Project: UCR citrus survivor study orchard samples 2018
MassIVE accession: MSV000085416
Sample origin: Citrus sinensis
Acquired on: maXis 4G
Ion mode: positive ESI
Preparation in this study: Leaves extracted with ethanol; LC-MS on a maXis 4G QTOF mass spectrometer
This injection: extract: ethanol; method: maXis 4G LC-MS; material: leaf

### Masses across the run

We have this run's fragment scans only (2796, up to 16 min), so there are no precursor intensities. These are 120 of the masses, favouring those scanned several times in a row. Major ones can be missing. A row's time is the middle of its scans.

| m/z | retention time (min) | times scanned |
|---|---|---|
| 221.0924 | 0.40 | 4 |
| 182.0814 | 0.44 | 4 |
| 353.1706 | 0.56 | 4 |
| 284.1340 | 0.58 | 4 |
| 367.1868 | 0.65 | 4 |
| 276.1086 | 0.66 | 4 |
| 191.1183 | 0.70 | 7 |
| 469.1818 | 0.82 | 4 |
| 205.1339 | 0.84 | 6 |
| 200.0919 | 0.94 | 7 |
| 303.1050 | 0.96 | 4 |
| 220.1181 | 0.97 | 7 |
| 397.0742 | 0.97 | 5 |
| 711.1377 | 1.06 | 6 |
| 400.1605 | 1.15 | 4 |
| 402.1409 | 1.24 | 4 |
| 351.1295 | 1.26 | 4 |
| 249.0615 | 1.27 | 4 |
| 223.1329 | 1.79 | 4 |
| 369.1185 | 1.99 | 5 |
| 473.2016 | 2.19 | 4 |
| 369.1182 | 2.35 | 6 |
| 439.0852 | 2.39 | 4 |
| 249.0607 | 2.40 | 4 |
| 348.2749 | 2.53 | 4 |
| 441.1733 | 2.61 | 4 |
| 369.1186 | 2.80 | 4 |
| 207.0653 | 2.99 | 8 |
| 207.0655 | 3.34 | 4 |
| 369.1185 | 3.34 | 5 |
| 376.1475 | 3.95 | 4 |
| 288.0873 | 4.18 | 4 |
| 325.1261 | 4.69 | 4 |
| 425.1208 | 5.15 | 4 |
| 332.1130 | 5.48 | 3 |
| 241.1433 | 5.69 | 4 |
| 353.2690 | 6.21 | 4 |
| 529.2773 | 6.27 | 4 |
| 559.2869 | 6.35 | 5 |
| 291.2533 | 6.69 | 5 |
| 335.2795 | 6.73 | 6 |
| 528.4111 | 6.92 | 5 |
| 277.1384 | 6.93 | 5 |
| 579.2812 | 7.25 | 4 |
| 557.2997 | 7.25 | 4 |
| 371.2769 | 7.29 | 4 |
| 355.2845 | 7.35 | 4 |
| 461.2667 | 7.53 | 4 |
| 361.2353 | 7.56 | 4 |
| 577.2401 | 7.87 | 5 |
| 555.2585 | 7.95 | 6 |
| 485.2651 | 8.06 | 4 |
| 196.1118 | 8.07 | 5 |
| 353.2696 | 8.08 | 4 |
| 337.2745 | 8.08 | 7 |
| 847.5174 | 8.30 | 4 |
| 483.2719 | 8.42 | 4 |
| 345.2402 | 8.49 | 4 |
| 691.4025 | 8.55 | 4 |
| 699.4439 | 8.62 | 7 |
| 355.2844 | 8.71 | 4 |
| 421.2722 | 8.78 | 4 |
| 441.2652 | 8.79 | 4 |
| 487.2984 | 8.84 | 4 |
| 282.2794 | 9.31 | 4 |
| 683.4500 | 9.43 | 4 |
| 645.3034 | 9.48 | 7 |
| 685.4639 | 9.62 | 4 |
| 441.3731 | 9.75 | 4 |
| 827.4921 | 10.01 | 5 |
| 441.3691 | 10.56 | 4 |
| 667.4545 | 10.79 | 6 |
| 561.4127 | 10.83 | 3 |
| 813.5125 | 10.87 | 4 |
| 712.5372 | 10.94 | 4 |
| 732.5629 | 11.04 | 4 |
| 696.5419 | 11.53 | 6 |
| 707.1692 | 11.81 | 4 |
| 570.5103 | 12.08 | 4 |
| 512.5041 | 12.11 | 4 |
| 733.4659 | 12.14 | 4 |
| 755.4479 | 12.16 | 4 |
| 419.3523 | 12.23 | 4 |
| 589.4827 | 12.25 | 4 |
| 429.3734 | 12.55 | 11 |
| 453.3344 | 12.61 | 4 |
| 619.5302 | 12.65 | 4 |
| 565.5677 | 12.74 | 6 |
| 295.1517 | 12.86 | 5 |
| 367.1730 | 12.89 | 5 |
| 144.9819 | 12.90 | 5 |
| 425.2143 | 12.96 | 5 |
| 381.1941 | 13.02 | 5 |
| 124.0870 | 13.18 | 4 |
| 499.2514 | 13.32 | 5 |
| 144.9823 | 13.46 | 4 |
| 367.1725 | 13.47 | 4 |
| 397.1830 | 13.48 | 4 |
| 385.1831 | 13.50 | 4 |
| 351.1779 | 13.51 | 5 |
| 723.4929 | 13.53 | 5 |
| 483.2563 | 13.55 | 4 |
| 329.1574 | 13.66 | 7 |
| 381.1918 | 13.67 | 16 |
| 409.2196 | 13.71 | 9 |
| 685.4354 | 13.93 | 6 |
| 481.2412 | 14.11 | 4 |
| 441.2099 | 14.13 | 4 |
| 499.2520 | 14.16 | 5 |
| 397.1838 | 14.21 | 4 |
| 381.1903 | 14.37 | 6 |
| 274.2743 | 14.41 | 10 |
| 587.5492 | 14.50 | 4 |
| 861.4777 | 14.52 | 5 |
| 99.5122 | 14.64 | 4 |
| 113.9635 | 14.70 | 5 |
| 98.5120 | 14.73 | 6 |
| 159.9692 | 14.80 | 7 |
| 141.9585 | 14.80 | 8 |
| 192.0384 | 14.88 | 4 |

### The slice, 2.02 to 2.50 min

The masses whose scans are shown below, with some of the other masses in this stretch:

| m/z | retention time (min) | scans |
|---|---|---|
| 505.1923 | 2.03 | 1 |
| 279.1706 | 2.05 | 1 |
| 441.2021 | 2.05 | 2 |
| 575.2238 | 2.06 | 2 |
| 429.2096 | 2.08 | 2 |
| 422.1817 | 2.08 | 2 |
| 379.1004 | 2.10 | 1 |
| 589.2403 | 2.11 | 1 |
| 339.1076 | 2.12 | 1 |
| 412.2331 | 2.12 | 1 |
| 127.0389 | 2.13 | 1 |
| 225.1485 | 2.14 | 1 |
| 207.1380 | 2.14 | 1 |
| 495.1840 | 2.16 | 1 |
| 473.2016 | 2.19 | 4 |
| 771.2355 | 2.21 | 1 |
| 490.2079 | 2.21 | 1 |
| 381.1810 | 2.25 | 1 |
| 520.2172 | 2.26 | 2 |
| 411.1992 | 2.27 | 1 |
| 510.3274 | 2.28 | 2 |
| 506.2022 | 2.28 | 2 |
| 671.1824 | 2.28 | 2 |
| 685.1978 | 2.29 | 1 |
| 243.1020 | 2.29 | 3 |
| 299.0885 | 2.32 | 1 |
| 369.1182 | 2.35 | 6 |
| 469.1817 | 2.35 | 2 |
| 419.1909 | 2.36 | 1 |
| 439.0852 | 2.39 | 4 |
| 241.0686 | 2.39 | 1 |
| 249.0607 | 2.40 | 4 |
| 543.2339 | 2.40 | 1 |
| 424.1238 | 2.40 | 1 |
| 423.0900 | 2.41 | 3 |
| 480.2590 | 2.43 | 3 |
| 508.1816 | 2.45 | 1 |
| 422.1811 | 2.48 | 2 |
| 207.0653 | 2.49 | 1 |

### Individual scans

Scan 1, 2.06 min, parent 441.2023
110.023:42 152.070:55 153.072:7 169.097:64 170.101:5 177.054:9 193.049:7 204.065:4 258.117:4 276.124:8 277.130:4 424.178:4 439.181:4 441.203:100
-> Ion C24H29N2O6+, likely [M+H]+ of C24H28N2O6; structure open. Confidence 0.74.

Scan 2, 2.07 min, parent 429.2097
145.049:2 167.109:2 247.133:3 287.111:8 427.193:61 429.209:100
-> No confident formula. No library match.

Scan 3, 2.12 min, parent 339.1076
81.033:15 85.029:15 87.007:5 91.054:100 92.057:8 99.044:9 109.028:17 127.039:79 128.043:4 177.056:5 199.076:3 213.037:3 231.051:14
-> Composition C16H19O8+; not identified further. Confidence 0.95.

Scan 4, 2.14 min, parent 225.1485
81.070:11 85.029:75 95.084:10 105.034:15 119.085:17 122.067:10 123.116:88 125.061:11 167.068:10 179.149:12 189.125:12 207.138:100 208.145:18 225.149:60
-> Composition C13H21O3+; not identified further. Confidence 0.99.

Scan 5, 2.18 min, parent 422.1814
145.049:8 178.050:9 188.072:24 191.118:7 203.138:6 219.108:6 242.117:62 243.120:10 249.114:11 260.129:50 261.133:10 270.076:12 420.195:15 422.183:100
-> Mass differences fit C6H10O5 to 260.129, C6H12O6 to 242.117. Ion formula probably C21H28NO8+. Confidence 0.55.

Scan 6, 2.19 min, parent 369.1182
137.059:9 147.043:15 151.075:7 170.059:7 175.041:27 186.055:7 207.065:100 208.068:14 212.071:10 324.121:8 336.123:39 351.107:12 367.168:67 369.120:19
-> Mass differences fit H2O to 351.107, C6H10O5 to 207.065. Ion C17H21O9+, likely [M+H]+ of C17H20O9; structure open.

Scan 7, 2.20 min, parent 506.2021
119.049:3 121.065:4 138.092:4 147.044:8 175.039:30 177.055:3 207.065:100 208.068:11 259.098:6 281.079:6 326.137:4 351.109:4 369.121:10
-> Composition C25H32NO10+; not identified further. Confidence 0.98.

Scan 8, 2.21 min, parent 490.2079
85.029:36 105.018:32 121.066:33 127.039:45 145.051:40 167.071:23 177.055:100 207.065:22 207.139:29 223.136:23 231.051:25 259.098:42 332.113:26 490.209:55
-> Ion C25H32NO9+, likely [M+H]+ of C25H31NO9; structure open. This scan alone may not settle the call. Confidence 0.78.
Structure candidates for C25H31NO9 [M+H]+, most likely first:
CNCCc1ccc(OC2OC(COC(=O)C=Cc3ccc(O)c(OC)c3)C(O)C(O)C2O)cc1 (in silico) (13%)
not listed (87%)

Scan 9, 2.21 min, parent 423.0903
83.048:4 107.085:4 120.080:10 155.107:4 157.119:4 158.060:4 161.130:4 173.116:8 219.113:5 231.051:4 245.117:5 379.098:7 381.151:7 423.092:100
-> Low-mass fragments fit 155.107 C9H15O2+, 107.085 C8H11+. No confident formula. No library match.

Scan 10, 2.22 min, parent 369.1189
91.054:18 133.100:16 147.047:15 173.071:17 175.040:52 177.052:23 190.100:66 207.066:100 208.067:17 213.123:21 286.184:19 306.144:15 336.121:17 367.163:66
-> Mass differences fit C6H10O5 to 207.066. Ion C17H21O9+, likely [M+H]+ of C17H20O9; structure open.

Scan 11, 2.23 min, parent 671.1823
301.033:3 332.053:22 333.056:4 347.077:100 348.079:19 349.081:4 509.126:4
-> Mass differences fit C12H20O10 to 347.077. Ion C29H35O18+, likely [M+H]+ of C29H34O18; structure open. Confidence 0.98. Likely class: Flavonoids.
Structure candidates for C29H34O18 [M+H]+, most likely first:
COc1cc(-c2oc3cc(O)c(OC)c(O)c3c(=O)c2OC2OC(COC3OC(CO)C(O)C(O)C3O)C(O)C(O)C2O)ccc1O (8%)
Limocitrin 3-O-sophoroside, COc1cc(-c2oc3c(OC)c(O)cc(O)c3c(=O)c2OC2OC(CO)C(O)C(O)C2OC2OC(CO)C(O)C(O)C2O)ccc1O (3%)
COc1cc(-c2oc3c(OC)c(O)cc(O)c3c(=O)c2OC2OC(COC3OC(CO)C(O)C(O)C3O)C(O)C(O)C2O)ccc1O (in silico) (3%)
not listed (86%)

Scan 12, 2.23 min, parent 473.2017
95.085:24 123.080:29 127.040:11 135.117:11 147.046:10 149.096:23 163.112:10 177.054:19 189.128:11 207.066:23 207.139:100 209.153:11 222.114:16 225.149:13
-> Mass differences fit C12H20O10 to 149.096. Ion formula probably C22H33O11+. Confidence 0.65.

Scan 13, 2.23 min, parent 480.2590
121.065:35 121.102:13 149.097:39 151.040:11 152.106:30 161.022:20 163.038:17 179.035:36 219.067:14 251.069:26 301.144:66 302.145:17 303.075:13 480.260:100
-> Ion C25H38NO8+, likely [M+H]+ of C25H37NO8; structure open. This scan alone may not settle the call. Confidence 0.86.

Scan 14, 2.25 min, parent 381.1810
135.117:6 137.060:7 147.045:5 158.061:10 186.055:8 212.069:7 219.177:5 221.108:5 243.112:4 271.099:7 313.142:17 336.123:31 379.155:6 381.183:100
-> Mass differences fit C2H7N to 336.123. Low-mass fragments fit 135.117 C10H15+. No confident formula. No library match.

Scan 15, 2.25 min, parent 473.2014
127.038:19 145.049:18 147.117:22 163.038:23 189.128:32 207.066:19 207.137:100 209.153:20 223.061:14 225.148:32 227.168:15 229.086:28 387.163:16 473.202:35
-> Ion C22H33O11+, likely [M+H]+ of C22H32O11; structure open. Confidence 0.73.

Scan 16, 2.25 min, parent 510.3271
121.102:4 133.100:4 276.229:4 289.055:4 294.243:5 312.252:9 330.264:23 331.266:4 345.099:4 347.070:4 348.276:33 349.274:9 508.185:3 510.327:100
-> Mass differences fit C6H10O5 to 348.276, C6H12O6 to 330.264. Ion formula probably C24H48NO10+. Confidence 0.60.
Structure candidates for C24H47NO10 [M+H]+, most likely first:
CCCCCCCCCCCCNC1C(CO)OC(OC2OC(CO)C(O)C(O)C2O)C(O)C1O (8%)
CCCCCCCCCCCCNC1OC(CO)C(OC2OC(CO)C(O)C(O)C2O)C(O)C1O (4%)
not listed (88%)

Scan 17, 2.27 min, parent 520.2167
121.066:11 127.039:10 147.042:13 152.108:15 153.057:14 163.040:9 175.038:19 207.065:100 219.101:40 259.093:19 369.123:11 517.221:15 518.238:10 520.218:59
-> Ion C26H34NO10+, likely [M+H]+ of C26H33NO10; structure open. This scan alone may not settle the call. Confidence 0.92.
Structure candidates for C26H33NO10 [M+H]+, most likely first:
CNCCc1ccc(OC2OC(COC(=O)C=Cc3cc(OC)c(O)c(OC)c3)C(O)C(O)C2O)cc1 (in silico) (19%)
not listed (81%)

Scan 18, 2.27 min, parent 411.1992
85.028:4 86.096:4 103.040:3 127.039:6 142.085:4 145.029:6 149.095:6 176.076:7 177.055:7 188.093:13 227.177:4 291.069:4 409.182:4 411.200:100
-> Low-mass fragments fit 127.039 C6H7O3+, 103.040 C4H7O3+, 86.096 C5H12N+, 85.028 C4H5O2+. No confident formula. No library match.

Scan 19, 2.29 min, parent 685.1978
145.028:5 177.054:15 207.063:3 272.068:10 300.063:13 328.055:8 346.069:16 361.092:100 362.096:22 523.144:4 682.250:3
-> Mass differences fit C12H20O10 to 361.092. Ion C30H37O18+, likely [M+H]+ of C30H36O18; structure open. Confidence 0.85.

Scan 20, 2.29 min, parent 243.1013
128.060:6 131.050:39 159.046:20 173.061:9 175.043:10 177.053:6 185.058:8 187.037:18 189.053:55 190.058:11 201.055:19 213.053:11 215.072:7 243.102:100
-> Mass differences fit C3H6 to 201.055. Composition C15H15O3+; not identified further. This scan alone may not settle the call.

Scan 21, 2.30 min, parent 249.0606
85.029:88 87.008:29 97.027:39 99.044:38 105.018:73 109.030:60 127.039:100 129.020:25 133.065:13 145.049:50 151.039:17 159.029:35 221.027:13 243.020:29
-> Composition C9H13O8+; not identified further. Confidence 0.97.

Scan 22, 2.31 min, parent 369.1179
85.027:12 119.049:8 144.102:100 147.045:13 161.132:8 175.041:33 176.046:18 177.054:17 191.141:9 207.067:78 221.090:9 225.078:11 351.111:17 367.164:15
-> Composition C17H21O9+; not identified further.

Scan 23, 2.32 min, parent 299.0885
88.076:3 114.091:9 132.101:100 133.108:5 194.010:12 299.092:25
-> Ion C13H19N2O2S2+, likely [M+H]+ of C13H18N2O2S2; structure open. Confidence 0.97. Likely class: Benzothiazoles.
Structure candidates for C13H18N2O2S2 [M+H]+, most likely first:
OCCN(CCO)CCSc1nc2ccccc2s1 (in silico) (21%)
not listed (79%)

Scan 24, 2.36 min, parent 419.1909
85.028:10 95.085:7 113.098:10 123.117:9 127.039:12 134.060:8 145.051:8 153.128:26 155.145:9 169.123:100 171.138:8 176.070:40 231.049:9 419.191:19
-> Ion C19H31O10+, likely [M+H]+ of C19H30O10; structure open. This scan alone may not settle the call. Confidence 0.71.

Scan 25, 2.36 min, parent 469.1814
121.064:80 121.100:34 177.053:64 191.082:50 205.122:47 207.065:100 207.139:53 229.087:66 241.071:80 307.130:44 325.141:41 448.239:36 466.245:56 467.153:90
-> Mass differences fit C6H10O5 to 307.130. Low-mass fragments fit 121.100 C9H13+. No confident formula. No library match.

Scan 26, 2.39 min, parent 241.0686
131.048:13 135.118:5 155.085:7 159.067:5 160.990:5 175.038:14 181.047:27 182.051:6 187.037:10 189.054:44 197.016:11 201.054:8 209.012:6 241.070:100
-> Mass differences fit 3 H2O to 187.037, C2H4O2 to 181.047. Low-mass fragments fit 155.085 C12H11+. No confident formula. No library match.

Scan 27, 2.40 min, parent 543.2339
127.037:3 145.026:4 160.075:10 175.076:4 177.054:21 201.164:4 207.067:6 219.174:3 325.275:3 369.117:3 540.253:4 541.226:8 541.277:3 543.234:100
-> Ion formula probably C28H35N2O9+. Confidence 0.55.

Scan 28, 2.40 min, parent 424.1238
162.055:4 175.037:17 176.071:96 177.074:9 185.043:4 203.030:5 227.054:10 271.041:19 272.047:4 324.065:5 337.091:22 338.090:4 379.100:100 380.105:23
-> Ion formula probably C19H22NO10+. This scan alone may not settle the call.

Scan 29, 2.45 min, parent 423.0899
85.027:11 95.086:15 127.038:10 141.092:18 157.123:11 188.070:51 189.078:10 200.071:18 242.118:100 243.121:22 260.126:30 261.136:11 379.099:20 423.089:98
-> Mass differences fit CO2 to 379.099. Ion formula probably C17H20NaO11+.

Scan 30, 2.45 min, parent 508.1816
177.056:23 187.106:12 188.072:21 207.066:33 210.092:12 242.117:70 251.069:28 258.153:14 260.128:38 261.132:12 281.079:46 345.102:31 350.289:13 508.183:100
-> Composition C24H30NO11+; not identified further. This scan alone may not settle the call.

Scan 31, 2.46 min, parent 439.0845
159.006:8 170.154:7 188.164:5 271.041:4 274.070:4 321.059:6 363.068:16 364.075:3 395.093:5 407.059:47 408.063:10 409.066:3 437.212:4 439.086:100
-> Ion C17H20NaO12+, likely [M+Na]+ of C17H20O12; structure open. Confidence 0.95.

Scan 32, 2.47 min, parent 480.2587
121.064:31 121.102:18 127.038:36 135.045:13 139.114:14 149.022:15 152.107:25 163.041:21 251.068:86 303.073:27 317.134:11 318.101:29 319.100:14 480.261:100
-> Composition C25H38NO8+; not identified further. This scan alone may not settle the call.

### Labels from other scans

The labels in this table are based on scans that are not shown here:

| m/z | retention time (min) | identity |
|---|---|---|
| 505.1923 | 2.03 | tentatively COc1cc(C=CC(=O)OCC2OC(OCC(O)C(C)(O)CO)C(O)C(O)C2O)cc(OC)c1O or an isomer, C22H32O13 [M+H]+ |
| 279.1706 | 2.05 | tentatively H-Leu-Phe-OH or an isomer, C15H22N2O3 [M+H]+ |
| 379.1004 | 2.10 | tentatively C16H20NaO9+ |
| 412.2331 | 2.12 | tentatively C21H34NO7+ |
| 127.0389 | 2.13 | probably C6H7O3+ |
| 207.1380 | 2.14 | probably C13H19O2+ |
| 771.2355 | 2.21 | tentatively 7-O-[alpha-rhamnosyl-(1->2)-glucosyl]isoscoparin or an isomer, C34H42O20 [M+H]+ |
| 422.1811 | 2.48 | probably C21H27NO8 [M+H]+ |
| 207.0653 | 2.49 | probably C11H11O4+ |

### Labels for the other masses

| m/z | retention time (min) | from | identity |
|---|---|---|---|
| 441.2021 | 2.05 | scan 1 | probably C24H28N2O6 [M+H]+ |
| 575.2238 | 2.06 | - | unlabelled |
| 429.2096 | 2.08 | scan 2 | unlabelled |
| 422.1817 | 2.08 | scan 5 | tentatively C21H28NO8+ |
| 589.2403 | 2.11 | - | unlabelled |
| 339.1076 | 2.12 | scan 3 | C16H19O8+ |
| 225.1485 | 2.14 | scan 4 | C13H21O3+ |
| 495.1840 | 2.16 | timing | probably [M+Na]+ of the molecule that gives 473.2016 (C22H32O11) |
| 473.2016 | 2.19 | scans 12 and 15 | probably C22H32O11 [M+H]+ |
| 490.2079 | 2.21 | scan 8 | probably C25H31NO9 [M+H]+ |
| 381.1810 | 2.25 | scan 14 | unlabelled |
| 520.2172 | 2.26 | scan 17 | probably C26H33NO10 [M+H]+ |
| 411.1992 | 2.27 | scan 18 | unlabelled |
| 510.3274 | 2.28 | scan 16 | tentatively C24H48NO10+ |
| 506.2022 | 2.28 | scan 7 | C25H32NO10+ |
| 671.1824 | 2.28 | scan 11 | probably C29H34O18 [M+H]+ |
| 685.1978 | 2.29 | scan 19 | probably C30H36O18 [M+H]+ |
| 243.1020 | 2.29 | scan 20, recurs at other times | probably C15H15O3+ (perhaps background, or a peak's tail) |
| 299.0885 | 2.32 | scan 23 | probably C13H18N2O2S2 [M+H]+ |
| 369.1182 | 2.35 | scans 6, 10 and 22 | probably C17H20O9 [M+H]+ |
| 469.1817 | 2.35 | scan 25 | unlabelled |
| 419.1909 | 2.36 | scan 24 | probably C19H30O10 [M+H]+ |
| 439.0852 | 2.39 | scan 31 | probably C17H20O12 [M+Na]+ |
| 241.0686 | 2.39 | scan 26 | unlabelled |
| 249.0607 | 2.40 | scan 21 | C9H13O8+ |
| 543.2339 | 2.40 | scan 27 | tentatively C28H35N2O9+ |
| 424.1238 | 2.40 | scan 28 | tentatively C19H22NO10+ |
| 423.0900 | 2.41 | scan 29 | tentatively C17H20NaO11+ |
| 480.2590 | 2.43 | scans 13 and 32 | probably C25H37NO8 [M+H]+ |
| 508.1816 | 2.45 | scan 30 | probably C24H30NO11+ |

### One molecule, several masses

- At 2.19 min, 2 masses probably come from one molecule, C22H32O11: 473.2016 [M+H]+ and 495.1840 [M+Na]+.